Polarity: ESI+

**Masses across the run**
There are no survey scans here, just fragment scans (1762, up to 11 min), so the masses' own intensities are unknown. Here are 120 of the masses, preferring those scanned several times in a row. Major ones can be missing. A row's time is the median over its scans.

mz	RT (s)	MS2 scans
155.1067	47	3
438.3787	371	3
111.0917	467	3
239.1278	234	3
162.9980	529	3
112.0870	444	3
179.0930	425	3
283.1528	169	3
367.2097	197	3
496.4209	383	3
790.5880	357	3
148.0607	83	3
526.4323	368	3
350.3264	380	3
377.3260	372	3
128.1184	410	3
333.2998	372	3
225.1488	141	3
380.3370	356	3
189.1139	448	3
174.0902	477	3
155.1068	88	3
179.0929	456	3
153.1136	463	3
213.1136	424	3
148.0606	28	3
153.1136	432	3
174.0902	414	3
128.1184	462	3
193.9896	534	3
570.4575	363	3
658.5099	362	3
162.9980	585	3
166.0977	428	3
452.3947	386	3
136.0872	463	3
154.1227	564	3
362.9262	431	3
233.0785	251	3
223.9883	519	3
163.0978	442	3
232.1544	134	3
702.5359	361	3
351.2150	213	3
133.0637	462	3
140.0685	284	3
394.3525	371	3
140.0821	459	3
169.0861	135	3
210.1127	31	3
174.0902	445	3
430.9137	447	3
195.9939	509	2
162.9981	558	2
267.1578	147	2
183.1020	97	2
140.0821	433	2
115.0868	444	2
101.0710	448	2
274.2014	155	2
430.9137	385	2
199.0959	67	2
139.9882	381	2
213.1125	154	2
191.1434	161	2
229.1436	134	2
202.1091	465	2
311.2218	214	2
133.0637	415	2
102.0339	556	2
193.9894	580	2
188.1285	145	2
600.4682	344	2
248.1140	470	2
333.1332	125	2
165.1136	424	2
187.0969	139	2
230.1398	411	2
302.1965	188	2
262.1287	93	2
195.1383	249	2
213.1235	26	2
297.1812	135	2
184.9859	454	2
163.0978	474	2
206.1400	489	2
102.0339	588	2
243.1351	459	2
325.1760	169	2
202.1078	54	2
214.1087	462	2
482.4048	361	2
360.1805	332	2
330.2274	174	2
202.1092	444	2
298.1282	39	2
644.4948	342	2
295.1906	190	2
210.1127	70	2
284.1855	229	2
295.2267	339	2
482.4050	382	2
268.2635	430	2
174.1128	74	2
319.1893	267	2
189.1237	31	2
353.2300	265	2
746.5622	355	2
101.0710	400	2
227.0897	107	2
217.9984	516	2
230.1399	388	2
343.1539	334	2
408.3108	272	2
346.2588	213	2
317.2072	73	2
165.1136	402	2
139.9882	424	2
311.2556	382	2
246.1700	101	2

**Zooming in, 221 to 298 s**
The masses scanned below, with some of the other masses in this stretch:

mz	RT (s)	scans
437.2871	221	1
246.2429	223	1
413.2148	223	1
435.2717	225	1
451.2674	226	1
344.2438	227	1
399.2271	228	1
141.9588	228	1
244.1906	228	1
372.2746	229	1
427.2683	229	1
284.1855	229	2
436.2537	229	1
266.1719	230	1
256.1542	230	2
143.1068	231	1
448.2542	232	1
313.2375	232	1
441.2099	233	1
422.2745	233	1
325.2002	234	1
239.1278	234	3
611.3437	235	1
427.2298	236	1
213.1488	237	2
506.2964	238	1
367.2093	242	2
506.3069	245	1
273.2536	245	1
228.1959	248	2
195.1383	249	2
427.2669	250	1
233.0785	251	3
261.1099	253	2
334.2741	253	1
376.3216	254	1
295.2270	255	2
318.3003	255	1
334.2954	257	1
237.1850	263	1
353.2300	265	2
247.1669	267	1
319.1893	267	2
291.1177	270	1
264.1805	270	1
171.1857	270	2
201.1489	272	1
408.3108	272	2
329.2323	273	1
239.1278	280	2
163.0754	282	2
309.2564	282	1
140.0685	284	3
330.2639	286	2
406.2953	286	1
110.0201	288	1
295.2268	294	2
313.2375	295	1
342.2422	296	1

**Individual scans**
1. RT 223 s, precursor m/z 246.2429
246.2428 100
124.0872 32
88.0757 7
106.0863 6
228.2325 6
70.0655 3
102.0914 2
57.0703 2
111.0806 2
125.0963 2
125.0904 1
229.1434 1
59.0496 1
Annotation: Mass differences fit H2O to 228.2325. Assigned product ions: 228.2325 C14H30NO+, 111.0806 C7H11O+, 57.0703 C4H9+. The ion is C14H32NO2+.

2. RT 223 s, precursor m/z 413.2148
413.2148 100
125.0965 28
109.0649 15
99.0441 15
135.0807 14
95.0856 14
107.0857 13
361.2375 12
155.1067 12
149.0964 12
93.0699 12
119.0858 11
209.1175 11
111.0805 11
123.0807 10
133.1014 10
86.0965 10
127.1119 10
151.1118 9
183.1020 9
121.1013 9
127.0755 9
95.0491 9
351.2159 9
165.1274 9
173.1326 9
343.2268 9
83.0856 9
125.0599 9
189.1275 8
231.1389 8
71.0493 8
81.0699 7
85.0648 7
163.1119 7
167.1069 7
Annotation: Low-mass fragments fit 135.0807 C9H11O+, 125.0965 C8H13O+, 109.0649 C7H9O+, 99.0441 C5H7O2+, 95.0856 C7H11+. Formula: undetermined. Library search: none.

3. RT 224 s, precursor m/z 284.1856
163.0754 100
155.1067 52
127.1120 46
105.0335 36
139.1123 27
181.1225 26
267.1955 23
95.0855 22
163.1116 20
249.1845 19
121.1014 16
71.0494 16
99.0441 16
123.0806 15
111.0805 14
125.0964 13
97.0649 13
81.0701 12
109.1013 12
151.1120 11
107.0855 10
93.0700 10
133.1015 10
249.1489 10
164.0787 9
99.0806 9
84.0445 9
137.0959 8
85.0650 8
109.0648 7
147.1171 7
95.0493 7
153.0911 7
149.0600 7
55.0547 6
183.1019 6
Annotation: Peaks explained: 181.1225 C11H17O2+, 155.1067 C9H15O2+, 139.1123 C9H15O+, 127.1120 C8H15O+, 105.0335 C7H5O+, 95.0855 C7H11+. C15H26NO4+; most likely C15H22O4 as [M+NH4]+. No structure assigned. Estimated probability 0.97. Class: Benzene and substituted derivatives.

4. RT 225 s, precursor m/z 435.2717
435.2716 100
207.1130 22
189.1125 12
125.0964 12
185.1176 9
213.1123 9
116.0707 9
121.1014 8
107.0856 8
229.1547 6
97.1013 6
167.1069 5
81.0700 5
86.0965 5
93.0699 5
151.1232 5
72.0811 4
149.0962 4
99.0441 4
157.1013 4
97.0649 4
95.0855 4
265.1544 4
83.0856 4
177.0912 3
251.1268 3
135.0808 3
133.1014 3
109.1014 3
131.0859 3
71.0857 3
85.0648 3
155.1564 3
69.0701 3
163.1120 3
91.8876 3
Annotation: Low-mass fragments fit 125.0964 C8H13O+, 121.1014 C9H13+, 116.0707 C5H10NO2+, 107.0856 C8H11+, 97.1013 C7H13+. Ranked ion formulas (unconfirmed): C21H35N6O4+ 0.33. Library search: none.

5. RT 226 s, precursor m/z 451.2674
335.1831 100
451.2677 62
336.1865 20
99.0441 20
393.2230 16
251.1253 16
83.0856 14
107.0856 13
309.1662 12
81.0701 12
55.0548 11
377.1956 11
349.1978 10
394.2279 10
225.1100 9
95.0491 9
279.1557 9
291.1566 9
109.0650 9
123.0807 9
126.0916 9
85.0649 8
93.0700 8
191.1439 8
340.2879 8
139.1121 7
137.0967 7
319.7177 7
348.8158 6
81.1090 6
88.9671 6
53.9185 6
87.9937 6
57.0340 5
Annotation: C23H40NaO7+; most likely C23H40O7 as [M+Na]+. No structure assigned. This ion alone may not settle the call. Estimated probability 0.84.

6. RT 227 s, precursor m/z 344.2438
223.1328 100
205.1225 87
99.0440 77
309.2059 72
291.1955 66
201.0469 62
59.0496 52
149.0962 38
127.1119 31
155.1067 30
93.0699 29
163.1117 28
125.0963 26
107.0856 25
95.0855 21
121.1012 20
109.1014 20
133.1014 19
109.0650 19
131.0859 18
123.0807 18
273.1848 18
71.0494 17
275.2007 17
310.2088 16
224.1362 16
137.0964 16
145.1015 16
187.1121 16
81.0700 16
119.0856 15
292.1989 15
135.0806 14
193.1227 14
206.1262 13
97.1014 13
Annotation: Mass differences fit H2O + NH3 to 309.2059. Peaks explained: 309.2059 C18H29O4+, 291.1955 C18H27O3+, 99.0440 C5H7O2+, 59.0496 C3H7O+. C18H34NO5+; most likely C18H30O5 as [M+NH4]+. No structure assigned. Estimated probability 0.87.

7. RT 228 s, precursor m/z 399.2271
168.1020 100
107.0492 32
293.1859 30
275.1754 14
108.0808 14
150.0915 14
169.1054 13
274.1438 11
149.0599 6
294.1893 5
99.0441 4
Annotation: Fragments: 293.1859 C16H25N2O3+, 275.1754 C16H23N2O2+, 168.1020 C9H14NO2+, 107.0492 C7H7O+. C23H31N2O4+; most likely C23H30N2O4 as [M+H]+. No structure assigned. Estimated probability 0.84.

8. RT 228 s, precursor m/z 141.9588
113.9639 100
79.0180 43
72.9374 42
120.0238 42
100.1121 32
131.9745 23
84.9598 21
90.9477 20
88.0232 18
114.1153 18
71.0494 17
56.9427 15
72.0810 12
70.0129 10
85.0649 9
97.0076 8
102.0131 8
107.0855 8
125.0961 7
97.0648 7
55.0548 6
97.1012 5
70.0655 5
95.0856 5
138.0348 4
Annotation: Likely iron adduct ion: FeC3H4NO2+. Estimated probability 0.97.

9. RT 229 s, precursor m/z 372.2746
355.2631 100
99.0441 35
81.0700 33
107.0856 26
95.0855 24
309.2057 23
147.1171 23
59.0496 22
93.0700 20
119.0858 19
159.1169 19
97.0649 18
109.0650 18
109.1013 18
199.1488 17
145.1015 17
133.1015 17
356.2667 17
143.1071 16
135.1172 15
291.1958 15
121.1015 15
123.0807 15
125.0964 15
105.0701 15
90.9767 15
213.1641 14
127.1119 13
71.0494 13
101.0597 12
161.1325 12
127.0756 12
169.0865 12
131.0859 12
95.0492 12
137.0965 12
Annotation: Fragment formulas: 107.0856 C8H11+, 99.0441 C5H7O2+, 95.0855 C7H11+, 81.0700 C6H9+. C20H38NO5+; most likely C20H34O5 as [M+NH4]+. No structure assigned. Estimated probability 0.73.

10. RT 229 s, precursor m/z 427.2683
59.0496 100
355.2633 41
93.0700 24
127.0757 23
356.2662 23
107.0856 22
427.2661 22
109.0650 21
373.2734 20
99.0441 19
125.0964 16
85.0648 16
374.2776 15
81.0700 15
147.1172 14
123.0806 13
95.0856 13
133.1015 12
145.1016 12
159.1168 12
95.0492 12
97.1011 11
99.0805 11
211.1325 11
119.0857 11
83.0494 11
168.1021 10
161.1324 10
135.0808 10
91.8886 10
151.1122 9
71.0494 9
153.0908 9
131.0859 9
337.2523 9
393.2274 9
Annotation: Tentatively the lipid MG 18:1;O3 (C21H40O7, [M+Na]+). This ion alone may not settle the call. Estimated probability 0.57.

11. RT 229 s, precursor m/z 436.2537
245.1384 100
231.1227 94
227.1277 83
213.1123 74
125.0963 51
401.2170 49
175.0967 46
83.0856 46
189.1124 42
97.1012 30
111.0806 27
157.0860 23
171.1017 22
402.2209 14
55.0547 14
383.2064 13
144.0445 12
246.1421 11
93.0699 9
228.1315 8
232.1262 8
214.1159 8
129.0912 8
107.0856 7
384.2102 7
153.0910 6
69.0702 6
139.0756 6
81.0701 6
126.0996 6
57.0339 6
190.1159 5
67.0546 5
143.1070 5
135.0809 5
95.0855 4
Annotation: Mass differences fit H2O + NH3 to 401.2170. Assigned ions: 245.1384 C12H21O5+, 231.1227 C11H19O5+, 227.1277 C12H19O4+, 213.1123 C11H17O4+. Best ion formula, uncertain: C20H38NO9+.

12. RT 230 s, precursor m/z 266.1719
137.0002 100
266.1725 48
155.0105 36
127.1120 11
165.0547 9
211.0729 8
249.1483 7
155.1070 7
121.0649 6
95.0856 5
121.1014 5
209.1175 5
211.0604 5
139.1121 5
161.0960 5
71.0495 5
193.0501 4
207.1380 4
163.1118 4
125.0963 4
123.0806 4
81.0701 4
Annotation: Low-mass fragments fit 155.1070 C9H15O2+, 127.1120 C8H15O+, 95.0856 C7H11+. Formula: undetermined. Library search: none.

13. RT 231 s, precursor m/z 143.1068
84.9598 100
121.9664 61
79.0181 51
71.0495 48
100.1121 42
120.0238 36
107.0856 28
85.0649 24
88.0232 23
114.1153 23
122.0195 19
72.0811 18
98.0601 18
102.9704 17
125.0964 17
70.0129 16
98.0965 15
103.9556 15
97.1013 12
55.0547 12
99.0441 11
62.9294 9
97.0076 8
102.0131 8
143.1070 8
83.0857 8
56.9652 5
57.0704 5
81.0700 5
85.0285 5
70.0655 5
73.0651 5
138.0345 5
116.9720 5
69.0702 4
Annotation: Mass differences fit H2O to 125.0964, 2 H2O to 107.0856, CH2O2 to 97.1013. Peaks explained: 125.0964 C8H13O+, 107.0856 C8H11+, 97.1013 C7H13+, 85.0649 C5H9O+, 71.0495 C4H7O+, 55.0547 C4H7+. Best ion formula, uncertain: C8H15O2+. Much of the strong signal is not assigned to this ion.

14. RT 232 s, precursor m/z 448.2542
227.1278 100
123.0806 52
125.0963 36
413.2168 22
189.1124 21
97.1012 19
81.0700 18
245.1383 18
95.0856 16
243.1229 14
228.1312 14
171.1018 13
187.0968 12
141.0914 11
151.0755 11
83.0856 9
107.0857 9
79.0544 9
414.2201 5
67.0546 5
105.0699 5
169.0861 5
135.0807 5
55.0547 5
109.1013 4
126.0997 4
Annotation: Mass differences fit H2O + NH3 to 413.2168. Fragment formulas: 227.1278 C12H19O4+, 123.0806 C8H11O+. Best ion formula, uncertain: C21H38NO9+.

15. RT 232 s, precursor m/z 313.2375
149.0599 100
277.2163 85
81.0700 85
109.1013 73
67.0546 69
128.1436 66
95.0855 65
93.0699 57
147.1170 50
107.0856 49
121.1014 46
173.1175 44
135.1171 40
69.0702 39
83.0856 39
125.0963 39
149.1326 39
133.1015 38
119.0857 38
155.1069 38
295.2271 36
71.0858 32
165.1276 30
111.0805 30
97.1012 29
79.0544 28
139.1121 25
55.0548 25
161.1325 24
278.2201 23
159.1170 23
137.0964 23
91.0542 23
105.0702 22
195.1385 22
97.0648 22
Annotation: Mass differences fit H2O to 295.2271, 2 H2O to 277.2163. Fragments: 277.2163 C18H29O2+, 149.0599 C9H9O2+, 81.0700 C6H9+. C18H33O4+; most likely C18H32O4 as [M+H]+. No structure assigned. Estimated probability 0.77.

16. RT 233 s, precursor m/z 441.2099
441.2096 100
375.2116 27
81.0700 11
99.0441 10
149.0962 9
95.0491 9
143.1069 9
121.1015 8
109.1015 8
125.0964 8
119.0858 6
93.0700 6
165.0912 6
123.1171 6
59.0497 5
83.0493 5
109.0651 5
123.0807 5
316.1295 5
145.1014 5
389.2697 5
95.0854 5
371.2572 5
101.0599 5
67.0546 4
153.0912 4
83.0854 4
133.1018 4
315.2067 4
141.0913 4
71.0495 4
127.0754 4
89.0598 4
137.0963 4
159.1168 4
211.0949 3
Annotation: C20H34NaO9+; most likely C20H34O9 as [M+Na]+. No structure assigned. This scan alone may not settle the call. Estimated probability 0.89.

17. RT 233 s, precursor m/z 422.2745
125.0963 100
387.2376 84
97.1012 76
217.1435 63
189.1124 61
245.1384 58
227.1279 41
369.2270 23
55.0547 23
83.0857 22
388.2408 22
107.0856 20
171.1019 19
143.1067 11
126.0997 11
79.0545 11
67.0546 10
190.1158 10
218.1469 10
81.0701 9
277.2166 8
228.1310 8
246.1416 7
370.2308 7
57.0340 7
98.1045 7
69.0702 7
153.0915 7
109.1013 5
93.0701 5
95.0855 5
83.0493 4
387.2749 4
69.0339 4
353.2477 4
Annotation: Mass differences fit H2O + NH3 to 387.2376. Assigned ions: 387.2376 C20H35O7+, 125.0963 C8H13O+, 97.1012 C7H13+. Best ion formula, uncertain: C20H40NO8+.

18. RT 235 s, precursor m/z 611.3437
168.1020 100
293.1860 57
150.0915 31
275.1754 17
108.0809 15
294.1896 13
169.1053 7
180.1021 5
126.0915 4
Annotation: Best ion formula, uncertain: C33H47N4O7+. Estimated probability 0.83. Class: Tetrapyrroles and derivatives. This scan alone may not settle the call.

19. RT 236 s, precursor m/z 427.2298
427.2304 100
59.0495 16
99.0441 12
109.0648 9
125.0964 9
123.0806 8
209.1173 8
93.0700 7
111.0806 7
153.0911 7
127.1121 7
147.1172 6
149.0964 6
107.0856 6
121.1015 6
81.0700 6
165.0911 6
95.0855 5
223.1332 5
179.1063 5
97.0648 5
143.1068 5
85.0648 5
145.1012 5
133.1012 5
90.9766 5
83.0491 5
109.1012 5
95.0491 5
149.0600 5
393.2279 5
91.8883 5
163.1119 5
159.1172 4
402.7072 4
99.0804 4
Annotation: C20H36NaO8+; most likely C20H36O8 as [M+Na]+. No structure assigned. This scan alone may not settle the call. Estimated probability 0.89.

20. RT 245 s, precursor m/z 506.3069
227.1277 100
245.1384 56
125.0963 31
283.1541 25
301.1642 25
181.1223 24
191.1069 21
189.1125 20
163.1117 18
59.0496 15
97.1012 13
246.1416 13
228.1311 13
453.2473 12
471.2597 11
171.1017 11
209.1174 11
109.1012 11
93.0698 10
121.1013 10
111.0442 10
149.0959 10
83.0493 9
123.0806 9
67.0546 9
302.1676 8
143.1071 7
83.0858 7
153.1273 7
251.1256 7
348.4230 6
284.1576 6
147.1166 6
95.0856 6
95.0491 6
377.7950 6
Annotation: Low-mass fragments fit 171.1017 C9H15O3+, 163.1117 C11H15O+, 125.0963 C8H13O+, 97.1012 C7H13+, 59.0496 C3H7O+. Formula: undetermined. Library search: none.

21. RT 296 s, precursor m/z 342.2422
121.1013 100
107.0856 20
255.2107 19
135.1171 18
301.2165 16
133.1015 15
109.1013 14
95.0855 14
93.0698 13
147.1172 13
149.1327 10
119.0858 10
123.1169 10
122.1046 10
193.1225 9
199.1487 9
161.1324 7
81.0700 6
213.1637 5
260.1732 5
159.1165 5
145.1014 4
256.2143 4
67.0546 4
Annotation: Ranked ion formulas (unconfirmed): C22H32NO2+ 0.68. If C22H32NO2+: fragments: 121.1013 C9H13+, 107.0856 C8H11+. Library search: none.

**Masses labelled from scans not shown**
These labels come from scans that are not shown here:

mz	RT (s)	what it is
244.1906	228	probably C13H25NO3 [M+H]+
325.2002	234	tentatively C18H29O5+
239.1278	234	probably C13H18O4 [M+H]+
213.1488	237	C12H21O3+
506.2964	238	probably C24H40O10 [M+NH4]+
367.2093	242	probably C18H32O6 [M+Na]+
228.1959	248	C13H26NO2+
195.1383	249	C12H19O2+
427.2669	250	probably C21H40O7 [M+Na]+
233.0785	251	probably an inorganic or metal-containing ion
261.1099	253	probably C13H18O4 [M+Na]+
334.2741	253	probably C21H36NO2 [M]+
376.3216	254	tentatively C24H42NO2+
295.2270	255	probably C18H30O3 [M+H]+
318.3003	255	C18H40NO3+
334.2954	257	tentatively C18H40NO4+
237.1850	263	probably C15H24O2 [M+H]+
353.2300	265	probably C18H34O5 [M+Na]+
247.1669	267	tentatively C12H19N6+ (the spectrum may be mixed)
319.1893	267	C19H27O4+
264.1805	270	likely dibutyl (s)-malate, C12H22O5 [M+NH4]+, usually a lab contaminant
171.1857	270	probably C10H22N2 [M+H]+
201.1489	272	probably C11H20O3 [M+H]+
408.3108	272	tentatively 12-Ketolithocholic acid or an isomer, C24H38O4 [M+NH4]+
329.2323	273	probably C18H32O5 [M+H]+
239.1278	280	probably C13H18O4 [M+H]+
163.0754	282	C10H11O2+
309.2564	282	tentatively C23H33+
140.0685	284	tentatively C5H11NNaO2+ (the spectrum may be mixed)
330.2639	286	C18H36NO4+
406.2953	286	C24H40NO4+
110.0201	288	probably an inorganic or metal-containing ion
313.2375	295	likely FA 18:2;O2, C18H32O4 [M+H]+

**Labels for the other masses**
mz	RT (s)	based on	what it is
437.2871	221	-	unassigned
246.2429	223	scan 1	probably C14H32NO2+
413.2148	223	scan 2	unassigned
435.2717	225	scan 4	unassigned
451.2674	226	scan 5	probably C23H40O7 [M+Na]+
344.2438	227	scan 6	probably C18H30O5 [M+NH4]+
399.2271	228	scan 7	probably C23H30N2O4 [M+H]+
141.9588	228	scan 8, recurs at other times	probably an iron adduct ion (perhaps background, or a peak's tail)
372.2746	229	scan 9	probably C20H34O5 [M+NH4]+
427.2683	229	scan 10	tentatively MG 18:1;O3, C21H40O7 [M+Na]+
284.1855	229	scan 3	probably C15H22O4 [M+NH4]+
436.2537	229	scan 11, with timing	probably [M+NH4]+ of the molecule that gives 441.2099 (C20H34O9)
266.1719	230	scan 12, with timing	probably [M+Na]+ of the molecule that gives 244.1906 (C13H25NO3)
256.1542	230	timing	probably [M+NH4]+ of the molecule that gives 239.1278 (C13H18O4)
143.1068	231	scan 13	tentatively C8H15O2+ (the spectrum may be mixed)
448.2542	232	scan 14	tentatively C21H38NO9+
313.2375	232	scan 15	probably C18H32O4 [M+H]+
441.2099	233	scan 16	probably C20H34O9 [M+Na]+
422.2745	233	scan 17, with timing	probably [M+NH4]+ of the molecule that gives 427.2298 (C20H36O8)
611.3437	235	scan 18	tentatively C33H47N4O7+
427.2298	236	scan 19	probably C20H36O8 [M+Na]+
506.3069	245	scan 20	unassigned
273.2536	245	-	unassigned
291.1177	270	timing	probably [M+2Na-H]+ of the molecule that gives 264.1805 (likely dibutyl (s)-malate), usually a lab contaminant
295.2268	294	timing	probably [M+H-H2O]+ of the molecule that gives 313.2375 (likely FA 18:2;O2)
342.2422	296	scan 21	unassigned

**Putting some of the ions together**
- At 228 s, 2 masses probably come from one molecule, C13H25NO3: 244.1906 [M+H]+ and 266.1719 [M+Na]+.
- At 233 s, 2 masses probably come from one molecule, C20H34O9: 441.2099 [M+Na]+ and 436.2537 [M+NH4]+.
- At 234 s, 2 masses probably come from one molecule, C13H18O4: 239.1278 [M+H]+ and 256.1542 [M+NH4]+.
- At 236 s, 2 masses probably come from one molecule, C20H36O8: 427.2298 [M+Na]+ and 422.2745 [M+NH4]+.
- At 270 s, 2 masses probably come from one molecule, likely dibutyl (s)-malate (C12H22O5), usually a lab contaminant: 264.1805 [M+NH4]+ and 291.1177 [M+2Na-H]+.
- At 295 s, 2 masses probably come from one molecule, likely FA 18:2;O2 (C18H32O4): 313.2375 [M+H]+ and 295.2268 [M+H-H2O]+.